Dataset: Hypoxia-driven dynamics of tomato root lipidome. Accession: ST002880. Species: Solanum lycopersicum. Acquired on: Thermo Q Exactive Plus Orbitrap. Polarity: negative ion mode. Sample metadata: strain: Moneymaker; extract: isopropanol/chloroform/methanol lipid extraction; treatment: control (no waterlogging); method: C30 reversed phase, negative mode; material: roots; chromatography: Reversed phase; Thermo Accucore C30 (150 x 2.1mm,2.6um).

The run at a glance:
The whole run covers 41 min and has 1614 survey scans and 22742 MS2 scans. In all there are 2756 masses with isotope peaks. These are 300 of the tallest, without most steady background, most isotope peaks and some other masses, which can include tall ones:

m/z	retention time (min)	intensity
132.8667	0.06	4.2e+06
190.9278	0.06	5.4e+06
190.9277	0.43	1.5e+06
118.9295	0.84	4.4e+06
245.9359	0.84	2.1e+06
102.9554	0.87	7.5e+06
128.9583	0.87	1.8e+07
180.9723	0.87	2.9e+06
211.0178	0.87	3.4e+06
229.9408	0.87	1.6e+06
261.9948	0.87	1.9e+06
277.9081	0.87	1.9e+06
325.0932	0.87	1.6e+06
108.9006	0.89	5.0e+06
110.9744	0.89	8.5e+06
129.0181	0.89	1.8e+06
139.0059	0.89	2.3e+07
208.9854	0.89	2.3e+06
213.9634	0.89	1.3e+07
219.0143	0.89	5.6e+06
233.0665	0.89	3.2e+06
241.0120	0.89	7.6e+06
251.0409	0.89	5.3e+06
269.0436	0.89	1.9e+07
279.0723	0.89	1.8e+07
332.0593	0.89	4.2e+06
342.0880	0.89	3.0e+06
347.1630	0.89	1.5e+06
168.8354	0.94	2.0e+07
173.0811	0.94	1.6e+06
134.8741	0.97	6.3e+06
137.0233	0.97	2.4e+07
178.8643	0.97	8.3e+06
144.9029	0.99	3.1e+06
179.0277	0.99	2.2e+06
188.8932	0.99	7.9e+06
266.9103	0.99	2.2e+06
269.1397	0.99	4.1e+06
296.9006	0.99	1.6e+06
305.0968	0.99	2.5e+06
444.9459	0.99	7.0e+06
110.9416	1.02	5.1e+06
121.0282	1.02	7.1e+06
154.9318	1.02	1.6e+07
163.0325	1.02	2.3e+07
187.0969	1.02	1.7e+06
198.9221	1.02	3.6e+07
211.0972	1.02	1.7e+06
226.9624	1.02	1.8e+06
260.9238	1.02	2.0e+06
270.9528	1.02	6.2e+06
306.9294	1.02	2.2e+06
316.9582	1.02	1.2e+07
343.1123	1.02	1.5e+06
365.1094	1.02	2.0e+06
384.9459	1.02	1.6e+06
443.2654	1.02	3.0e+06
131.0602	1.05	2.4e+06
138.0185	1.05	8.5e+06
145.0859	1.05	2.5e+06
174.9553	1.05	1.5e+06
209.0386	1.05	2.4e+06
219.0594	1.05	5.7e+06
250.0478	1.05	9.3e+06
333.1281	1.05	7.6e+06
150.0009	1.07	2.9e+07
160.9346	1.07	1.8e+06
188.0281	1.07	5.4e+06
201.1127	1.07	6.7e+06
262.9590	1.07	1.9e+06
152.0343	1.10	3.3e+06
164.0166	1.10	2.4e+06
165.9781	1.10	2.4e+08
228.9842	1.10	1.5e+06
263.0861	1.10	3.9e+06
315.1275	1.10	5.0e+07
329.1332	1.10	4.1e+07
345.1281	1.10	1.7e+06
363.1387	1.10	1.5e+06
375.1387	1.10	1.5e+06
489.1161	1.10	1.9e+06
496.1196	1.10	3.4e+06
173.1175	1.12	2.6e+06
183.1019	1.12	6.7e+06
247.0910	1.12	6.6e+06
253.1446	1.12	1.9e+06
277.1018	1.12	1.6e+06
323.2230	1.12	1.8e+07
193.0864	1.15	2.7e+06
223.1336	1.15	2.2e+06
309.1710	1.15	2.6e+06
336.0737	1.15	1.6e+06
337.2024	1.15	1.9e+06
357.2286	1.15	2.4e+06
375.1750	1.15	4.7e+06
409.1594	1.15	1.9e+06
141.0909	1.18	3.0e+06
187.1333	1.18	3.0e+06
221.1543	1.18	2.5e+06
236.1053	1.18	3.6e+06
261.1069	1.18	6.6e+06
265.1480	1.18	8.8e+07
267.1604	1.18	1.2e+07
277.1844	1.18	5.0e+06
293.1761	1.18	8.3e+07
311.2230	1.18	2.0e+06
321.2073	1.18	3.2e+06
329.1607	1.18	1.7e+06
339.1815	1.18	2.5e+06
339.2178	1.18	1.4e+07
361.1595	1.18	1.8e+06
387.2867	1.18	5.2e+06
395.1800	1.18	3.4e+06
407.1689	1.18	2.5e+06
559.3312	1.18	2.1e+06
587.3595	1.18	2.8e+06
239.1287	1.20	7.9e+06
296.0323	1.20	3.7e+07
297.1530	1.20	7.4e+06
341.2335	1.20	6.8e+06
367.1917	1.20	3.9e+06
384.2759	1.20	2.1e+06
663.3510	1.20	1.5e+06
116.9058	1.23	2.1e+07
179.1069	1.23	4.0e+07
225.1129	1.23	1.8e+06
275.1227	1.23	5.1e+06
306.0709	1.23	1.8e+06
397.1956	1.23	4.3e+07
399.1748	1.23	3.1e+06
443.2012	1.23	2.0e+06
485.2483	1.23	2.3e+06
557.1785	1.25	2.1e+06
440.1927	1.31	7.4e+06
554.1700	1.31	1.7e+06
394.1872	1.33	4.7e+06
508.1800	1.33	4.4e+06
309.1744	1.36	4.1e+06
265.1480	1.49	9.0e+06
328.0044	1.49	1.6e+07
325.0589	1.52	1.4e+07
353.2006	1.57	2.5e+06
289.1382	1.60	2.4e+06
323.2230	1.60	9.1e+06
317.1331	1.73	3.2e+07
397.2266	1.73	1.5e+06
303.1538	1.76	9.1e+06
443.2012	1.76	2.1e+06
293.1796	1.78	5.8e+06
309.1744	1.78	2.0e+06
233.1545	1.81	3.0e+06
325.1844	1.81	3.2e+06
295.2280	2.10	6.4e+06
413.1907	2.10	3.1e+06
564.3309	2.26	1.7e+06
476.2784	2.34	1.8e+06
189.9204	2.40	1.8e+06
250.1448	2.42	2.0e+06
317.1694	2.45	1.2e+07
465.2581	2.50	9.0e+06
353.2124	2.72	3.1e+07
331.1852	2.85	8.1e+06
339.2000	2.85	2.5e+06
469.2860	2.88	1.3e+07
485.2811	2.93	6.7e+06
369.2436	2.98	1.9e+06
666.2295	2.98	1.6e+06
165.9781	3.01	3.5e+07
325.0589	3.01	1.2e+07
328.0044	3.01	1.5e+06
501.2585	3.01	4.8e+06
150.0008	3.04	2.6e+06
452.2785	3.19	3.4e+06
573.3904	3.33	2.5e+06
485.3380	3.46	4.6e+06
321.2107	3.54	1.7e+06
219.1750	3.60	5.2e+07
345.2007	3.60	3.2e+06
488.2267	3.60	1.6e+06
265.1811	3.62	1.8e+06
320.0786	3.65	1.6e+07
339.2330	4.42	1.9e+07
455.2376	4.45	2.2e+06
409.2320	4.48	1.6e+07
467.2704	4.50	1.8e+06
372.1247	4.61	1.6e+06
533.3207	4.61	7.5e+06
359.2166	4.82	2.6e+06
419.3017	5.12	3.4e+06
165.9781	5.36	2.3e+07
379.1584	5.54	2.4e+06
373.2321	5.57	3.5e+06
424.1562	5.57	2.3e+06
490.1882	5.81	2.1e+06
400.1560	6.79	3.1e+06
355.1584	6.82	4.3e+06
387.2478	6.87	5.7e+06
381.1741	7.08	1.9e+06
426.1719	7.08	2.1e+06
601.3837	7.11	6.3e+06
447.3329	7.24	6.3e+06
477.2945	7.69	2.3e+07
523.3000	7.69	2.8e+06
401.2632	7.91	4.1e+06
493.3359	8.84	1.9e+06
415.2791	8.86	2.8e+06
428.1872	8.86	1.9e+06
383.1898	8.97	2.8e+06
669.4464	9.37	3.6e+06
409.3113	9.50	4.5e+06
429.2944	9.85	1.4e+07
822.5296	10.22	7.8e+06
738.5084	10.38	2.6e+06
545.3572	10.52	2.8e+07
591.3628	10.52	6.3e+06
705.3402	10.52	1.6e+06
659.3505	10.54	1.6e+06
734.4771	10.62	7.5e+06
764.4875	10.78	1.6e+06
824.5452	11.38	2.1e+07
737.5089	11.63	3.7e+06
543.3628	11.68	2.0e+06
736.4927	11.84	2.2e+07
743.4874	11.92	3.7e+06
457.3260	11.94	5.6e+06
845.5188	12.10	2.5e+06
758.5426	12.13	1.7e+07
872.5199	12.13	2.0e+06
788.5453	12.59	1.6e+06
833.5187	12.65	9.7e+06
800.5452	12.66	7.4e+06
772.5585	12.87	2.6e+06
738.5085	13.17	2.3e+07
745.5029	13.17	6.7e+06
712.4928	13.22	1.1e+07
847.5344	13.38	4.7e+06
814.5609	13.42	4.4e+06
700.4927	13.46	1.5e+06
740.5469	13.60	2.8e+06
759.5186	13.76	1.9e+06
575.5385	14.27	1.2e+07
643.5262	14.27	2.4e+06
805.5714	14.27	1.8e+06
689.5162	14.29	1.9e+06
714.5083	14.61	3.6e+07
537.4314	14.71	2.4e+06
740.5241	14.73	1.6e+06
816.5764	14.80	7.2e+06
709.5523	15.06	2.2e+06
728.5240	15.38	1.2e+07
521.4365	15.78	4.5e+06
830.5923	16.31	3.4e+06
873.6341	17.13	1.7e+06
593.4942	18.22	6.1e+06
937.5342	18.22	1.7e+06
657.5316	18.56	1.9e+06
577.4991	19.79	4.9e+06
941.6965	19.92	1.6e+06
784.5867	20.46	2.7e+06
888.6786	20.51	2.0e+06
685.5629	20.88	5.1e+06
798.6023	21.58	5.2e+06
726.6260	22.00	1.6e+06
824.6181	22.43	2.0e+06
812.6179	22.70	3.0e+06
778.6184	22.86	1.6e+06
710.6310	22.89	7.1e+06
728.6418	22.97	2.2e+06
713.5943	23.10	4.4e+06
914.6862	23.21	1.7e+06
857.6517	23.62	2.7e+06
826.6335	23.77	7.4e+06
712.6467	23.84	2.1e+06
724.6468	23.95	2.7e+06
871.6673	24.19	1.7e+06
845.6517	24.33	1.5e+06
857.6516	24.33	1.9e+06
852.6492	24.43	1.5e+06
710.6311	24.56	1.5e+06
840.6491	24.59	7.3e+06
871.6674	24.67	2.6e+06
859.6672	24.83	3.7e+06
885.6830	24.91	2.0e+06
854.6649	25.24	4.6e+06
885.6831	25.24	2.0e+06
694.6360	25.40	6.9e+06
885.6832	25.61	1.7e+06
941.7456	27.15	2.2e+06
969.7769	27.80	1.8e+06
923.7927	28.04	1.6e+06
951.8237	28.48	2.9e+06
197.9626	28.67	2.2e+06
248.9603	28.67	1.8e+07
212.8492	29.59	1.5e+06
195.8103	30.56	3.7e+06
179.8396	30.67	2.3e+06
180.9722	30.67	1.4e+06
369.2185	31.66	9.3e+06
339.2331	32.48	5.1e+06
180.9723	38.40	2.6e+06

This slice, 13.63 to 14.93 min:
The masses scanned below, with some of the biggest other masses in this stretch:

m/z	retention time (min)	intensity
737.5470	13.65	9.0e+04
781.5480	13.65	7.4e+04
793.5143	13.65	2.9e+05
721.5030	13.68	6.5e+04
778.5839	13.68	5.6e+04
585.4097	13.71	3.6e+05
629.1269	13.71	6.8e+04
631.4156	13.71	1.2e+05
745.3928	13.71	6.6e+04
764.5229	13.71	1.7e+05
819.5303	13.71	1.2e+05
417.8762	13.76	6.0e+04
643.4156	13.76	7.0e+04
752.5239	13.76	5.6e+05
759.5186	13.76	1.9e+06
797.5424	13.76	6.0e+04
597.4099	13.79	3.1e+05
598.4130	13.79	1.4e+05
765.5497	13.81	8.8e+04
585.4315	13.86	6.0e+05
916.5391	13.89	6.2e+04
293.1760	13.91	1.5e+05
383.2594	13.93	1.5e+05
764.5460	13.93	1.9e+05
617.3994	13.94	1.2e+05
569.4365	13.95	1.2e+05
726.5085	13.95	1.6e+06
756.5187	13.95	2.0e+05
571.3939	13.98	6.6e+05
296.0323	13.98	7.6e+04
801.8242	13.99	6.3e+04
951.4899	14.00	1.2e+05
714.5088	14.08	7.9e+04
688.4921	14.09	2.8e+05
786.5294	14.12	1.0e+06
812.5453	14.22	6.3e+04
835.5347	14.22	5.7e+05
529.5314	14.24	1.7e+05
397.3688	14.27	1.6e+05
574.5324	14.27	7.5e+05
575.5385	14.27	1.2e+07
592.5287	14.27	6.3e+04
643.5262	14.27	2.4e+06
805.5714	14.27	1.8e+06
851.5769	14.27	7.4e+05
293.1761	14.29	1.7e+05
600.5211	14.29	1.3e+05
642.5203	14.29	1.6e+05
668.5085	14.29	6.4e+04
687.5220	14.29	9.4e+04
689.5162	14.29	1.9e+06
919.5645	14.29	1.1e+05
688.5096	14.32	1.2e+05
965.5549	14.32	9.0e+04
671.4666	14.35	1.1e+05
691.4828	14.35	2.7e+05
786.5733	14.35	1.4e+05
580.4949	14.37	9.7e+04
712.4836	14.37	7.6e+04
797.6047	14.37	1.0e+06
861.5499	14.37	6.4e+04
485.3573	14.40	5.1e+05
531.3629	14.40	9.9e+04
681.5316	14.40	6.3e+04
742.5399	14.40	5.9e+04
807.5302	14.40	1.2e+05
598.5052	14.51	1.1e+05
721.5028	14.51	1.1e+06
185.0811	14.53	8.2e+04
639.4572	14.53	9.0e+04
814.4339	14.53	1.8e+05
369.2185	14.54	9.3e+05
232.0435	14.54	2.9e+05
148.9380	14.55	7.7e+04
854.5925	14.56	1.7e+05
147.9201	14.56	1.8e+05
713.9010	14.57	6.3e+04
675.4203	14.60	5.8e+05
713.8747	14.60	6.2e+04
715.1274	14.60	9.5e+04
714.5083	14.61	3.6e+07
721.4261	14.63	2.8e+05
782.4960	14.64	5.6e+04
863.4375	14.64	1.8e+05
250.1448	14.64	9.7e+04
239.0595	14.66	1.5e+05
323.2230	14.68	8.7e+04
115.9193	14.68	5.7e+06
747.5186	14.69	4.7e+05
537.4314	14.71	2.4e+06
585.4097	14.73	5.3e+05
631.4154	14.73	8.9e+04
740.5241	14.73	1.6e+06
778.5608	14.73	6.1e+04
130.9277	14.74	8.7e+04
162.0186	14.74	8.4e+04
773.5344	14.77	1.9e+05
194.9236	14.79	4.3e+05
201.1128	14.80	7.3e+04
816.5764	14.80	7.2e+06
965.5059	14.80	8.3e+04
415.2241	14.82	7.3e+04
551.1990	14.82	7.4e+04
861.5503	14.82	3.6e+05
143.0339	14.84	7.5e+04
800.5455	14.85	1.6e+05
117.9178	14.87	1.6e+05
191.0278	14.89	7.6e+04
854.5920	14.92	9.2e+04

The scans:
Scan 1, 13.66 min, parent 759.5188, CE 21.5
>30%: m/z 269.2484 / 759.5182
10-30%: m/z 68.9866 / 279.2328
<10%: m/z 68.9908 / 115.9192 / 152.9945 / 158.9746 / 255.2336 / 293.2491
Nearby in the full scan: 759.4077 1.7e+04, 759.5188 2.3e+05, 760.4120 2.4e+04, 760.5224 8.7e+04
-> Level 3: PG 17:0_18:2 | C41H77O10P | [M-H]-. Chain lengths come from the fragments; sn-positions and double-bond positions are open.
Peaks:
  759.5182 = C41H76O10P- (precursor)
  293.2491 = C19H33O2-
  279.2328 = C18H31O2-
  269.2484 = C17H33O2-
  255.2336 = C16H31O2-

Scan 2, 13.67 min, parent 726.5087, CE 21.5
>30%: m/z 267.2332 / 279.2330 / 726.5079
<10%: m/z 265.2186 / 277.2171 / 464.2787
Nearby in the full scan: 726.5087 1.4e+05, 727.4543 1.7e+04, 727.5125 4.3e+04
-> Lipid: PE 17:1_18:2 (C40H74NO8P, [M-H]-). Double-bond positions are not determined.
Peaks:
  726.5079 = C40H73NO8P- (precursor)
  464.2787 = C22H43NO7P-
  279.2330 = C18H31O2-
  277.2171 = C18H29O2-
  267.2332 = C17H31O2-

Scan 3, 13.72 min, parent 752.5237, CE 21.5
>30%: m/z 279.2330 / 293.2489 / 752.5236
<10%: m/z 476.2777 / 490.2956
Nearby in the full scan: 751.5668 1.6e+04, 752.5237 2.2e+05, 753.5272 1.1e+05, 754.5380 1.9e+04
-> phosphatidylethanolamine; PE 18:2_19:2; C42H76NO8P; [M-H]-. Double-bond positions are not determined.
Peaks:
  752.5236 = C42H75NO8P- (precursor)
  476.2777 = C23H43NO7P-
  293.2489 = C19H33O2-
  279.2330 = C18H31O2-

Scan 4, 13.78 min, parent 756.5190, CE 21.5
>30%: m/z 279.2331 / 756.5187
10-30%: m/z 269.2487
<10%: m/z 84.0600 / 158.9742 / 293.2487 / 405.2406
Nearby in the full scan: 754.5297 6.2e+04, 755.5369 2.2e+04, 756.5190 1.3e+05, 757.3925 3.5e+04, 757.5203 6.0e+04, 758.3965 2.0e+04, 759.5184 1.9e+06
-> Ion C41H75NO9P-, likely [M-H]- of C41H76NO9P; structure open. (p = 0.71).
Peaks:
  756.5187 = C41H75NO9P- (precursor)
  405.2406 = C20H38O6P-
  293.2487 = C19H33O2-
  279.2331 = C18H31O2-
  269.2487 = C17H33O2-

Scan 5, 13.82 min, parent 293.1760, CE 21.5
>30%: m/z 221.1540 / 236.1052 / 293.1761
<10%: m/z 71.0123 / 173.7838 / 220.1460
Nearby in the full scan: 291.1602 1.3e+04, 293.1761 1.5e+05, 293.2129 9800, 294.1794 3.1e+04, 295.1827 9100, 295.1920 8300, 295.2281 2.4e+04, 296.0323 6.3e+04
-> Ion C17H25O4-, likely [M-H]- of C17H26O4; structure open. (p = 0.99).
Candidates for C17H26O4 [M-H]-, with the chance of each:
  0.37 CC(C)(C)C1=CC(O)(CCC(=O)O)C=C(C(C)(C)C)C1=O
  0.04 CCOC(=O)C1=CC(O)(C(C)(C)C)C(=O)C(C(C)(C)C)=C1
  0.04 (3,5-ditert-butyl-4-hydroxyphenyl) 3-hydroxypropanoate, CC(C)(C)c1cc(OC(=O)CCO)cc(C(C)(C)C)c1O
  0.55 other
Peaks:
  293.1761 = C17H25O4- (precursor)
  236.1052 = C13H16O4-•
  221.1540 = C14H21O2-

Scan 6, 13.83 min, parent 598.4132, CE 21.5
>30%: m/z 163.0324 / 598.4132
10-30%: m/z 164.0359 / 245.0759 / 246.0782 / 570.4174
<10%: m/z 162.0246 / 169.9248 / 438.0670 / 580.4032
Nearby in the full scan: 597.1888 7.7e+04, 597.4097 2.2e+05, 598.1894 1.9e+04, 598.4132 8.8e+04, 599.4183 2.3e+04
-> Losses from the precursor: H2O to 580.4032, CO to 570.4174.

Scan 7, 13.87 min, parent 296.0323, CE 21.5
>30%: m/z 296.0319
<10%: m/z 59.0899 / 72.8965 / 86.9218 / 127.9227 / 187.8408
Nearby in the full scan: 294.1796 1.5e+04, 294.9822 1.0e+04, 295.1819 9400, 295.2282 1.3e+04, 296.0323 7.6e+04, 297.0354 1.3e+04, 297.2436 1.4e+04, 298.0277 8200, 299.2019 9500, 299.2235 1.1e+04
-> Likely inorganic or metal-containing ion. (p = 0.65)

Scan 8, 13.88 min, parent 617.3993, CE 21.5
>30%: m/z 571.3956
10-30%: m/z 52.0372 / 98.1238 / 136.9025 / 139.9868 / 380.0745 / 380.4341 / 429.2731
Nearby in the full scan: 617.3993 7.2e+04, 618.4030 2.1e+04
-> Ranked ion formulas (unconfirmed): C43H53O3-, score 0.24; C27H63N4O5P2S-, score 0.21.

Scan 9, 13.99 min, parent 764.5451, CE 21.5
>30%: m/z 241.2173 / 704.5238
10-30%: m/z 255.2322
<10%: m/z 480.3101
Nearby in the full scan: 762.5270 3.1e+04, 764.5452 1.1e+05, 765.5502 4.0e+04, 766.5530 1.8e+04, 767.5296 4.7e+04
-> The fragments point to phosphatidylcholine: PC 15:0_16:0, C39H78NO8P, [M+HCOO]-.
Peaks:
  704.5238 = C38H75NO8P-
  480.3101 = C23H47NO7P-
  255.2322 = C16H31O2-
  241.2173 = C15H29O2-

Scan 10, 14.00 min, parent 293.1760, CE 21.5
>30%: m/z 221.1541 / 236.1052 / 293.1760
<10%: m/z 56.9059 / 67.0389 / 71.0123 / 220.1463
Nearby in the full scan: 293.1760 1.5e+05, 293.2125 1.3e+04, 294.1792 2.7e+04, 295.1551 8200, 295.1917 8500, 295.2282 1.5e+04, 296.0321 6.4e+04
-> Composition C17H25O4-; not identified further. (p = 1.00).
Peaks:
  293.1760 = C17H25O4- (precursor)
  236.1052 = C13H16O4-•
  221.1541 = C14H21O2-

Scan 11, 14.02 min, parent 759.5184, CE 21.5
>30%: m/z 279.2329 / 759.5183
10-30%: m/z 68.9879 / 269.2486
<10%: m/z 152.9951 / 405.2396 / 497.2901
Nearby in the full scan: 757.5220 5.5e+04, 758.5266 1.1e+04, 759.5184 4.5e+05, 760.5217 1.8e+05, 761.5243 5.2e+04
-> The fragments point to phosphatidylglycerol (or its isomer BMP): PG 17:0_18:2, C41H77O10P, [M-H]-. Double-bond positions are not determined.
Peaks:
  759.5183 = C41H76O10P- (precursor)
  279.2329 = C18H31O2-
  269.2486 = C17H33O2-
  152.9951 = C3H6O5P-

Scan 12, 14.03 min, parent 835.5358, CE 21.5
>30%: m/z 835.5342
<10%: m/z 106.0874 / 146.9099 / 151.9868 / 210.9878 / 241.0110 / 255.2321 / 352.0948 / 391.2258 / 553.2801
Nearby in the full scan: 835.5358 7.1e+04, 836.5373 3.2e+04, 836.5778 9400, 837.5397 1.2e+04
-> Composition C43H80O13P-; not identified further. (p = 0.95).
Peaks:
  835.5342 = C43H80O13P- (precursor)
  391.2258 = C19H36O6P-
  352.0948 = C20H16O6-•
  255.2321 = C16H31O2-
  241.0110 = C6H10O8P-

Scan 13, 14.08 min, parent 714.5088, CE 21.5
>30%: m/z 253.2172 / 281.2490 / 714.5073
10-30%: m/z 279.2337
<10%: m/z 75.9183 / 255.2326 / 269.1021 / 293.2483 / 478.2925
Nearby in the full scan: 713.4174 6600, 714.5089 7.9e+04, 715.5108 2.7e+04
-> Ion C39H73NO8P-, likely [M-H]- of C39H74NO8P; structure open. (p = 1.00). Likely class: Glycerophospholipids.
Peaks:
  714.5073 = C39H73NO8P- (precursor)
  478.2925 = C23H45NO7P-
  293.2483 = C19H33O2-
  281.2490 = C18H33O2-
  279.2337 = C18H31O2-
  255.2326 = C16H31O2-
  253.2172 = C16H29O2-

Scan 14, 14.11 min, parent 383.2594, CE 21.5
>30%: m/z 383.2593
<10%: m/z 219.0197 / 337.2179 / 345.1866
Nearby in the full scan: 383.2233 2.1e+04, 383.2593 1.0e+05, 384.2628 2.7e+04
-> Composition C25H35O3-; not identified further. (p = 0.96).
Peaks:
  383.2593 = C25H35O3- (precursor)
  337.2179 = C23H29O2-

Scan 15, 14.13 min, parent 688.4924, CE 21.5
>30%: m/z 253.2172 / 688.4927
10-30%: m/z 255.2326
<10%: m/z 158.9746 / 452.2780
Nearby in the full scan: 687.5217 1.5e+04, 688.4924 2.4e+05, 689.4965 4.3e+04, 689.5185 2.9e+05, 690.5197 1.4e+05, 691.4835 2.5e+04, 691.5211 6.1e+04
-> Lipid: PE 16:0_16:1 (C37H72NO8P, [M-H]-). Double-bond positions are not determined.
Peaks:
  688.4927 = C37H71NO8P- (precursor)
  452.2780 = C21H43NO7P-
  255.2326 = C16H31O2-
  253.2172 = C16H29O2-

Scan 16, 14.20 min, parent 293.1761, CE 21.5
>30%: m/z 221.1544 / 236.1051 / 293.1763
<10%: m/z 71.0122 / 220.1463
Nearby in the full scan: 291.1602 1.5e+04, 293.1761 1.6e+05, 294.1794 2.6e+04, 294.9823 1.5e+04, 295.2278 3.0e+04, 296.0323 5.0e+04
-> Composition C17H25O4-; not identified further. (p = 1.00).
Peaks:
  293.1763 = C17H25O4- (precursor)
  236.1051 = C13H16O4-•
  221.1544 = C14H21O2-

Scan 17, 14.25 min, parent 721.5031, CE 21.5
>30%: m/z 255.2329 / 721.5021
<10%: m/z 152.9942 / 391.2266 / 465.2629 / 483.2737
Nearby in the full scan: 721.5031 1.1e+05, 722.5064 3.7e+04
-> Ion C38H74O10P-, likely [M-H]- of C38H75O10P; structure open. (p = 0.96). Likely class: Glycerophospholipids.
Peaks:
  721.5021 = C38H74O10P- (precursor)
  483.2737 = C22H44O9P-
  465.2629 = C22H42O8P-
  391.2266 = C19H36O6P-
  255.2329 = C16H31O2-

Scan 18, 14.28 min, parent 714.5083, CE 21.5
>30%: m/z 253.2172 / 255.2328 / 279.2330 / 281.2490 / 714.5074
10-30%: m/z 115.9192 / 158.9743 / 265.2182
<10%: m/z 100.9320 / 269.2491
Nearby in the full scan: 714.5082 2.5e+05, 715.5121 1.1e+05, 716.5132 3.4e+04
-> phosphatidylethanolamine; PE 34:2; C39H74NO8P; [M-H]-. Sum composition; the individual chains are not resolved.
Peaks:
  714.5074 = C39H73NO8P- (precursor)
  281.2490 = C18H33O2-
  279.2330 = C18H31O2-
  269.2491 = C17H33O2-
  265.2182 = C17H29O2-
  255.2328 = C16H31O2-
  253.2172 = C16H29O2-

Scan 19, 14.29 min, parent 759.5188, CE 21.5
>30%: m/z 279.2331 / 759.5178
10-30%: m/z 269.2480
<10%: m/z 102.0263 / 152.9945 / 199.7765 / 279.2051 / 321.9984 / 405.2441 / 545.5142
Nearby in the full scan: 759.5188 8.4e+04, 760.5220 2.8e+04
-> Lipid: PG 17:0_18:2 (C41H77O10P, [M-H]-).
Peaks:
  759.5178 = C41H76O10P- (precursor)
  545.5142 = C33H69O5-
  405.2441 = C27H33O3-
  279.2331 = C18H31O2-
  269.2480 = C17H33O2-

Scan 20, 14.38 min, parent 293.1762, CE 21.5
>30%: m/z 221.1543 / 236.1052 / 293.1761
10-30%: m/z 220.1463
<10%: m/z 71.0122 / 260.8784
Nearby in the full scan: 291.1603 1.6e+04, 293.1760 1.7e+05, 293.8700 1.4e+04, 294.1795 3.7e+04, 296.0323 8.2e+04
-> Ion C17H25O4-, likely [M-H]- of C17H26O4; structure open. (p = 0.99).
Candidates for C17H26O4 [M-H]-, with the chance of each:
  0.37 CC(C)(C)C1=CC(O)(CCC(=O)O)C=C(C(C)(C)C)C1=O
  0.04 CCOC(=O)C1=CC(O)(C(C)(C)C)C(=O)C(C(C)(C)C)=C1
  0.04 (3,5-ditert-butyl-4-hydroxyphenyl) 3-hydroxypropanoate, CC(C)(C)c1cc(OC(=O)CCO)cc(C(C)(C)C)c1O
  0.55 other
Peaks:
  293.1761 = C17H25O4- (precursor)
  236.1052 = C13H16O4-•
  221.1543 = C14H21O2-
  220.1463 = C14H20O2-•

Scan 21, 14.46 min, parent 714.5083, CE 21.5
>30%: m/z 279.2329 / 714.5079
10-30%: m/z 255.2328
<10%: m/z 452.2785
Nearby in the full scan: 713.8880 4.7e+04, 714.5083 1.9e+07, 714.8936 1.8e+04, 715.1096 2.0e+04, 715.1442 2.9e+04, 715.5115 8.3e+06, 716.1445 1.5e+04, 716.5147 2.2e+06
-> Level 3: PE 16:0_18:2 | C39H74NO8P | [M-H]-. Double-bond positions are not determined.
Peaks:
  714.5079 = C39H73NO8P- (precursor)
  452.2785 = C21H43NO7P-
  279.2329 = C18H31O2-
  255.2328 = C16H31O2-

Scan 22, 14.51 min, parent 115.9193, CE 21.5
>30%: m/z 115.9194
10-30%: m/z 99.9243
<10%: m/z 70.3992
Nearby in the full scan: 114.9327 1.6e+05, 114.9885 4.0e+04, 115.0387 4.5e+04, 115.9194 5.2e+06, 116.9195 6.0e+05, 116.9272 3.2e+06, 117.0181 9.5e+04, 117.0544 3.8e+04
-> Likely inorganic or metal-containing ion. This scan alone may not settle the call. (p = 0.78)

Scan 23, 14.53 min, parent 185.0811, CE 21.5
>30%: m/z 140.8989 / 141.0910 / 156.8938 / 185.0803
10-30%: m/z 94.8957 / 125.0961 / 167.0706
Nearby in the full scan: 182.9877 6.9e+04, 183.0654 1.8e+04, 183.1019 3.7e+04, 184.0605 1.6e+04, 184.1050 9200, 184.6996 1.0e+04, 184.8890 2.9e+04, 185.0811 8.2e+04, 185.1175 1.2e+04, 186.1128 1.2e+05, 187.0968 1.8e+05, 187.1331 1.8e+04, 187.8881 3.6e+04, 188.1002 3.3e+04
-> Losses from the precursor: H2O to 167.0706, CO2 to 141.0910.

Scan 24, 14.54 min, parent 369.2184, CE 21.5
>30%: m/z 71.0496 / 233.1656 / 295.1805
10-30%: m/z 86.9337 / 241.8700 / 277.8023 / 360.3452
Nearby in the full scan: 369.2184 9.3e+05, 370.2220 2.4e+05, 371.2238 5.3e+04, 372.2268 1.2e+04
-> Ion formula probably C22H29N2O3-. This scan alone may not settle the call.

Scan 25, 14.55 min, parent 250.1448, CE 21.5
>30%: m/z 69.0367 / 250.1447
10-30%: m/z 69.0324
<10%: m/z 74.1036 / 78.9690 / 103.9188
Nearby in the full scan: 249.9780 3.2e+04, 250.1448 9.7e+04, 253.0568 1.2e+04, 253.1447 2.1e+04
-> Likely inorganic or metal-containing ion. This scan alone may not settle the call. (p = 0.78)

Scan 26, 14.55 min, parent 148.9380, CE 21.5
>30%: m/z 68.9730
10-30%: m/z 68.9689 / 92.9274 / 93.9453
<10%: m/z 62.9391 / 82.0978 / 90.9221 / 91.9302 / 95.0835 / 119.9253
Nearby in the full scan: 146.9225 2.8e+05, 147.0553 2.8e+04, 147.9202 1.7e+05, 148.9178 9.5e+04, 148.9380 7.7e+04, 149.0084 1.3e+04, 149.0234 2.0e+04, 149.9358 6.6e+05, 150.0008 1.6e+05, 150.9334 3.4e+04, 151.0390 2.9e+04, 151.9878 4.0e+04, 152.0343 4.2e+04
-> Likely inorganic or metal-containing ion. (p = 0.80) The spectrum may be mixed.

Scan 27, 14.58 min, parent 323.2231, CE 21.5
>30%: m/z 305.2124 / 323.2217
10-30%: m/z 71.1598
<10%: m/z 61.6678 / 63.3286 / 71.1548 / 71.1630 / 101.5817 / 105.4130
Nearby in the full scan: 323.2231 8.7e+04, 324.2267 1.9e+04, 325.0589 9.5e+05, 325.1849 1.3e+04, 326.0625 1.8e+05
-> Ion C19H31O4-, likely [M-H]- of C19H32O4; structure open. This scan alone may not settle the call. (p = 0.83).
Peaks:
  323.2217 = C19H31O4- (precursor)
  305.2124 = C19H29O3-

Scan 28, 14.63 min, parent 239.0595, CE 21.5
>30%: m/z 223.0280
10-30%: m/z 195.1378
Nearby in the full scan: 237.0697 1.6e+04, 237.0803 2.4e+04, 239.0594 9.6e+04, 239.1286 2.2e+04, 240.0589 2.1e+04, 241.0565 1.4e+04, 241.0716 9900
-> Ranked ion formulas (unconfirmed): C8H15O6S-, score 0.55; C11H12ClN2O2-, score 0.10. Top candidate: [M-H]- of C8H16O6S.

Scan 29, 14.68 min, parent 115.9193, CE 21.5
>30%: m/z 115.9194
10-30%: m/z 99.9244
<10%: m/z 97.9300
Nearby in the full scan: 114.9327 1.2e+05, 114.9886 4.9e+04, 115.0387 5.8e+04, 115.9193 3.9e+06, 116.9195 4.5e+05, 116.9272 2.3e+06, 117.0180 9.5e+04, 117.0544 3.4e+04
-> Likely inorganic or metal-containing ion. This scan alone may not settle the call. (p = 0.78)

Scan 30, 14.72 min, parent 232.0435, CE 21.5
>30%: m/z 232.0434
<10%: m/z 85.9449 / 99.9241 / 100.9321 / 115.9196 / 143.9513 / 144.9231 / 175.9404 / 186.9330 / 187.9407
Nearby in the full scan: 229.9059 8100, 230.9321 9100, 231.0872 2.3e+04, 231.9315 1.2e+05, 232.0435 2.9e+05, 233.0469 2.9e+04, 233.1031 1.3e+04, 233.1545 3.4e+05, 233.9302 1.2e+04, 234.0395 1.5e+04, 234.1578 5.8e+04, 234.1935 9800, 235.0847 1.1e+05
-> Likely inorganic or metal-containing ion. (p = 0.80)

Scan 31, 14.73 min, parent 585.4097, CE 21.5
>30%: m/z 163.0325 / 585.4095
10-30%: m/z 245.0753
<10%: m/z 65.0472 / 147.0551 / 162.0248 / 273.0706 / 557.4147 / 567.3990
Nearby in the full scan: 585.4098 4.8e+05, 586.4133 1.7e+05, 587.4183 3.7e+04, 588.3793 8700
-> Losses from the precursor: H2O to 567.3990, CO to 557.4147.

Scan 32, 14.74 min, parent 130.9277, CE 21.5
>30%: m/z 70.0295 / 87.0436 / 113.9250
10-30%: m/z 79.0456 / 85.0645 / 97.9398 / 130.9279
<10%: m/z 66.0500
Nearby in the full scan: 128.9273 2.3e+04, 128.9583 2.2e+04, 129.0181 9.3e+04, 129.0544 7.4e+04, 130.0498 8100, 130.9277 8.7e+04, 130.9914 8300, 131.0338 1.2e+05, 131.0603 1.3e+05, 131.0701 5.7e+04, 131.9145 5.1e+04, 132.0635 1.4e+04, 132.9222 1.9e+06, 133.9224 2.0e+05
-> Likely inorganic or metal-containing ion. This scan alone may not settle the call. (p = 0.78) The spectrum may be mixed.

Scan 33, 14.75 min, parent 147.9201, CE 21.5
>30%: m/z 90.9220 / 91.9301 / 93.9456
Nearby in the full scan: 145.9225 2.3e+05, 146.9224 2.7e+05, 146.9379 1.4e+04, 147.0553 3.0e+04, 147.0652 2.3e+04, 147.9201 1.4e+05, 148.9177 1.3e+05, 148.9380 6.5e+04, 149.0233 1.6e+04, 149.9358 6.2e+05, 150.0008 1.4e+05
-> Likely inorganic or metal-containing ion. This scan alone may not settle the call. (p = 0.78)

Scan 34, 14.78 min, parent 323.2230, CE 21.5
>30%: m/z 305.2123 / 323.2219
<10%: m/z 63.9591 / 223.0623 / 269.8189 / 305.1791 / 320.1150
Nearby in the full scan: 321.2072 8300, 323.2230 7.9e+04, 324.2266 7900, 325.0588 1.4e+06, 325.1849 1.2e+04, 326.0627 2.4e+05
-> Ion C19H31O4-, likely [M-H]- of C19H32O4; structure open. (p = 0.84).
Peaks:
  323.2219 = C19H31O4- (precursor)
  305.2123 = C19H29O3-

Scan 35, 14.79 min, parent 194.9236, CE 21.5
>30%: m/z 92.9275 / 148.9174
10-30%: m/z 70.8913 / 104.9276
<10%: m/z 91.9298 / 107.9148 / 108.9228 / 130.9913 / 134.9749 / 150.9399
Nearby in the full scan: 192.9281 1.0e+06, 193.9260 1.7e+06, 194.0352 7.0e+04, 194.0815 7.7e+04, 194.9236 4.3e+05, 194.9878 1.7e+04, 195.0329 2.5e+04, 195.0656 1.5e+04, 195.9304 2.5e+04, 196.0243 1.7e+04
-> Likely inorganic or metal-containing ion. (p = 0.80)

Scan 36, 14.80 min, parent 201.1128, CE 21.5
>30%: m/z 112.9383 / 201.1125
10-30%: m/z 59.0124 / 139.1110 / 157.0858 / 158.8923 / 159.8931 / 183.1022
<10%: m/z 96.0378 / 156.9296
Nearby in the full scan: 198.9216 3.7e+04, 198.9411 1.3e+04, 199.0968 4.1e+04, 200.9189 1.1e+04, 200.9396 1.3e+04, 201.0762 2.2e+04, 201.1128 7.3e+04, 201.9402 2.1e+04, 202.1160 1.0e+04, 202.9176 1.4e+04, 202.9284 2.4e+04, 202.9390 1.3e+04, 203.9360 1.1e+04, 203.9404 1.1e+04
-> Ion C10H17O4-, likely [M-H]- of C10H18O4; structure open.

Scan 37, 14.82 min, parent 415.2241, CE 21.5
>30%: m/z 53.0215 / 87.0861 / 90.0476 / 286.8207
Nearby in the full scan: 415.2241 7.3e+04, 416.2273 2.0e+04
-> Ion formula probably C23H31N2O5-. This scan alone may not settle the call. Much of the strong signal is not assigned to this ion.

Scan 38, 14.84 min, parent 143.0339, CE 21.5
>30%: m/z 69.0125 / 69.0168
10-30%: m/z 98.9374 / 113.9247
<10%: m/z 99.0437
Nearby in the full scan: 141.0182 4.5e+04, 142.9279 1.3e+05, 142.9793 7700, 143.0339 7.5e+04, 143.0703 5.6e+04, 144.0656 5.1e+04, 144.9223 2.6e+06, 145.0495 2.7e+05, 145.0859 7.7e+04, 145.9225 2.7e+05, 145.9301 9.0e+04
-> Likely inorganic or metal-containing ion. This scan alone may not settle the call. (p = 0.78) The spectrum may be mixed.

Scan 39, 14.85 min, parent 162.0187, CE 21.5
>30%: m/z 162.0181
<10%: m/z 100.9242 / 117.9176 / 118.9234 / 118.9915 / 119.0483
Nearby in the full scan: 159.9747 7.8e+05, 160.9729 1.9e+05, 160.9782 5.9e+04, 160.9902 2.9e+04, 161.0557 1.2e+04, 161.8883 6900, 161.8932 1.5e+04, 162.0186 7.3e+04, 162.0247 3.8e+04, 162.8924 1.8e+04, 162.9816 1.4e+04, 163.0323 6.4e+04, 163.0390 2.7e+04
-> Likely inorganic or metal-containing ion. (p = 0.80)

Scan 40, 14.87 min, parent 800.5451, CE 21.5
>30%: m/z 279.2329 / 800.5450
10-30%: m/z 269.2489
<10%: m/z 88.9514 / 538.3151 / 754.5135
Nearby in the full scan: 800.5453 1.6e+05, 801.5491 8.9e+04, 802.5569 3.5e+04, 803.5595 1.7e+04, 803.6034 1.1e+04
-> Likely the lipid PS 37:2 (C43H80NO10P, [M-H]-). (p = 0.80).
Peaks:
  800.5450 = C43H79NO10P- (precursor)
  538.3151 = C25H49NO9P-
  279.2329 = C18H31O2-
  269.2489 = C17H33O2-

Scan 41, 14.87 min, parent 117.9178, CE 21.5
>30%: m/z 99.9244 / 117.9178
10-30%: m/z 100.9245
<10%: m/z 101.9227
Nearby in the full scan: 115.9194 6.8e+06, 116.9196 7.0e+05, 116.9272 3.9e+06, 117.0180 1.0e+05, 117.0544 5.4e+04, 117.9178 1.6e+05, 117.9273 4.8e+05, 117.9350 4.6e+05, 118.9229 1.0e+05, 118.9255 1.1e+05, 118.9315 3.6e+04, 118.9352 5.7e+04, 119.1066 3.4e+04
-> Likely inorganic or metal-containing ion. This scan alone may not settle the call. (p = 0.78) The spectrum may be mixed.

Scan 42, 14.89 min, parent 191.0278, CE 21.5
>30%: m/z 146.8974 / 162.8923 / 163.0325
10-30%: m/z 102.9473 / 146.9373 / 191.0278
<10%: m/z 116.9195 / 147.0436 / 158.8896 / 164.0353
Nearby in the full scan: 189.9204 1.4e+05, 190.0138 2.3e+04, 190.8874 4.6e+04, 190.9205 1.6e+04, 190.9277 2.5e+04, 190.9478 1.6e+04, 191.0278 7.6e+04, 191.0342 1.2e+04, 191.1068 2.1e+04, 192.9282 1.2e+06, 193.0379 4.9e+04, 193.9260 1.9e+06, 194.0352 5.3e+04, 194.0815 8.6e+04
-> Likely inorganic or metal-containing ion. (p = 0.80) The spectrum may be mixed.

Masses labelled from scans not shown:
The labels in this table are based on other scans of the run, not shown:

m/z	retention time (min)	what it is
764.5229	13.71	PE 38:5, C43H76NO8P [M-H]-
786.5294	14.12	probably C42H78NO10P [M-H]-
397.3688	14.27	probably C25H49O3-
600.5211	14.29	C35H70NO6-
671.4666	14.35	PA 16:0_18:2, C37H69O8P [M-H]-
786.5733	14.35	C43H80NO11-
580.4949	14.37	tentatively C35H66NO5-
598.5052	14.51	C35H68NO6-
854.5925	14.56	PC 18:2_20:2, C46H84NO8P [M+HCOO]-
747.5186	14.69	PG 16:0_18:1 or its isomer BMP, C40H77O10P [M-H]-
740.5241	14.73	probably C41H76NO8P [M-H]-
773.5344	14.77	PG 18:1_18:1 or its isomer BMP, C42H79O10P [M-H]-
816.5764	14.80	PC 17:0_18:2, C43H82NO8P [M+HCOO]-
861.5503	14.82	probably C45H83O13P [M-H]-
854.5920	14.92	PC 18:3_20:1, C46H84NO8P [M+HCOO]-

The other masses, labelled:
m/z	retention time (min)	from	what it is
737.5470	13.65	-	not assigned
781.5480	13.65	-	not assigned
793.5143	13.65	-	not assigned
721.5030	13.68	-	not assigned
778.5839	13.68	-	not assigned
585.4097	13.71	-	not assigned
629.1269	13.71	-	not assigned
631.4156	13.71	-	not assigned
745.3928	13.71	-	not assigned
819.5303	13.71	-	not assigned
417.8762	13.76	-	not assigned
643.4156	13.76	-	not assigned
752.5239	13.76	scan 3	PE 18:2_19:2, C42H76NO8P [M-H]-
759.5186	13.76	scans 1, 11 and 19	PG 17:0_18:2 or its isomer BMP, C41H77O10P [M-H]-
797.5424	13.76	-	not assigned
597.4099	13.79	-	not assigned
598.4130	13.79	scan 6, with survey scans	probably an isotope peak of 597.4099
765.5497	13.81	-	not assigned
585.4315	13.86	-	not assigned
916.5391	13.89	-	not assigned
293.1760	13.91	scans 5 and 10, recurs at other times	probably C17H26O4 [M-H]- (perhaps background, or a peak's tail)
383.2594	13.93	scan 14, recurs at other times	C25H35O3- (perhaps background, or a peak's tail)
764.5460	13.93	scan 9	PC 15:0_16:0, C39H78NO8P [M+HCOO]-
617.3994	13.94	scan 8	not assigned
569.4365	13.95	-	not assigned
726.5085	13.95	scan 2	PE 17:1_18:2, C40H74NO8P [M-H]-
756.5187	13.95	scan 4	probably C41H76NO9P [M-H]-
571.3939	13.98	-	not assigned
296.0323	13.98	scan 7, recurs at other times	probably an inorganic or metal-containing ion (perhaps background, or a peak's tail)
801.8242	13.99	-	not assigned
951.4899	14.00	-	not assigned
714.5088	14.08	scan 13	probably C39H74NO8P [M-H]-
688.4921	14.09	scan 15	PE 16:0_16:1, C37H72NO8P [M-H]-
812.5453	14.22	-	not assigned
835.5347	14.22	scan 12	C43H80O13P-
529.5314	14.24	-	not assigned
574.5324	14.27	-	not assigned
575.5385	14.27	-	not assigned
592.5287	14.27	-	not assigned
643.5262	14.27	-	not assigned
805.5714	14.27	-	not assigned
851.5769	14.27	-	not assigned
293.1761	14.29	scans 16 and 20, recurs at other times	probably C17H26O4 [M-H]- (perhaps background, or a peak's tail)
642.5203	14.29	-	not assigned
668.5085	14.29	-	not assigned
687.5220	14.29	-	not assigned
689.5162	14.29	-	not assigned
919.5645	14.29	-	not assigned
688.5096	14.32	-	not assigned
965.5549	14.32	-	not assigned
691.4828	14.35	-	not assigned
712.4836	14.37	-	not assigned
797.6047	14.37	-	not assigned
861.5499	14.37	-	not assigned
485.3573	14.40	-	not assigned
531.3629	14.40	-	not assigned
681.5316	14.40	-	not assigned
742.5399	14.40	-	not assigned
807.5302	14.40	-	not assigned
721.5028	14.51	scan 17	probably C38H75O10P [M-H]-
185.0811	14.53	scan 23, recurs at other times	not assigned (perhaps background, or a peak's tail)
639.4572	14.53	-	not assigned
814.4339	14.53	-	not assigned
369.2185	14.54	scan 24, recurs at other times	tentatively C22H29N2O3- (perhaps background, or a peak's tail)
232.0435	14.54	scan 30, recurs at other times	probably an inorganic or metal-containing ion (perhaps background, or a peak's tail)
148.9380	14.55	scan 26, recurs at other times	probably an inorganic or metal-containing ion (perhaps background, or a peak's tail)
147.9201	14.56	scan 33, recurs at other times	probably an inorganic or metal-containing ion (perhaps background, or a peak's tail)
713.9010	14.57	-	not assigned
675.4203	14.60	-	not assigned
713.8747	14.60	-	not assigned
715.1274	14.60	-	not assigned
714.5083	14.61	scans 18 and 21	PE 34:2, C39H74NO8P [M-H]-
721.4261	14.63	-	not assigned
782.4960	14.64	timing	probably [M-H+HCOONa]- of the molecule that gives 714.5083 (PE 34:2)
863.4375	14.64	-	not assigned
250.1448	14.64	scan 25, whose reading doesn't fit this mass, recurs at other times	not assigned (perhaps background, or a peak's tail)
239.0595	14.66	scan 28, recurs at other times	not assigned (perhaps background, or a peak's tail)
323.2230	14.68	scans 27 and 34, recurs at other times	probably C19H32O4 [M-H]- (perhaps background, or a peak's tail)
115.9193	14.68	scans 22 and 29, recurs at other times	probably an inorganic or metal-containing ion (perhaps background, or a peak's tail)
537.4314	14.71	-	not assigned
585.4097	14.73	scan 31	not assigned
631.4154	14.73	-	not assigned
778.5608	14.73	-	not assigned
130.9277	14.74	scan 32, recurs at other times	probably an inorganic or metal-containing ion (perhaps background, or a peak's tail)
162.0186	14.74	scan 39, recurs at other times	probably an inorganic or metal-containing ion (perhaps background, or a peak's tail)
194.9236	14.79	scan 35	probably an inorganic or metal-containing ion
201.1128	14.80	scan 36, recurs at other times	probably C10H18O4 [M-H]- (perhaps background, or a peak's tail)
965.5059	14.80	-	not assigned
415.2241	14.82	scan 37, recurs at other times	tentatively C23H31N2O5- (the spectrum may be mixed) (perhaps background, or a peak's tail)
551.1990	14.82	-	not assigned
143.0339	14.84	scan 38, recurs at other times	probably an inorganic or metal-containing ion (perhaps background, or a peak's tail)
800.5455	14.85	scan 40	likely PS 37:2, C43H80NO10P [M-H]-
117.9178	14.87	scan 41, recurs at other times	probably an inorganic or metal-containing ion (perhaps background, or a peak's tail)
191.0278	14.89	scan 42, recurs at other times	probably an inorganic or metal-containing ion (perhaps background, or a peak's tail)

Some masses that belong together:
- At 14.61 min, 2 masses probably come from one molecule, PE 34:2 (C39H74NO8P): 714.5083 [M-H]- and 782.4960 [M-H+HCOONa]-.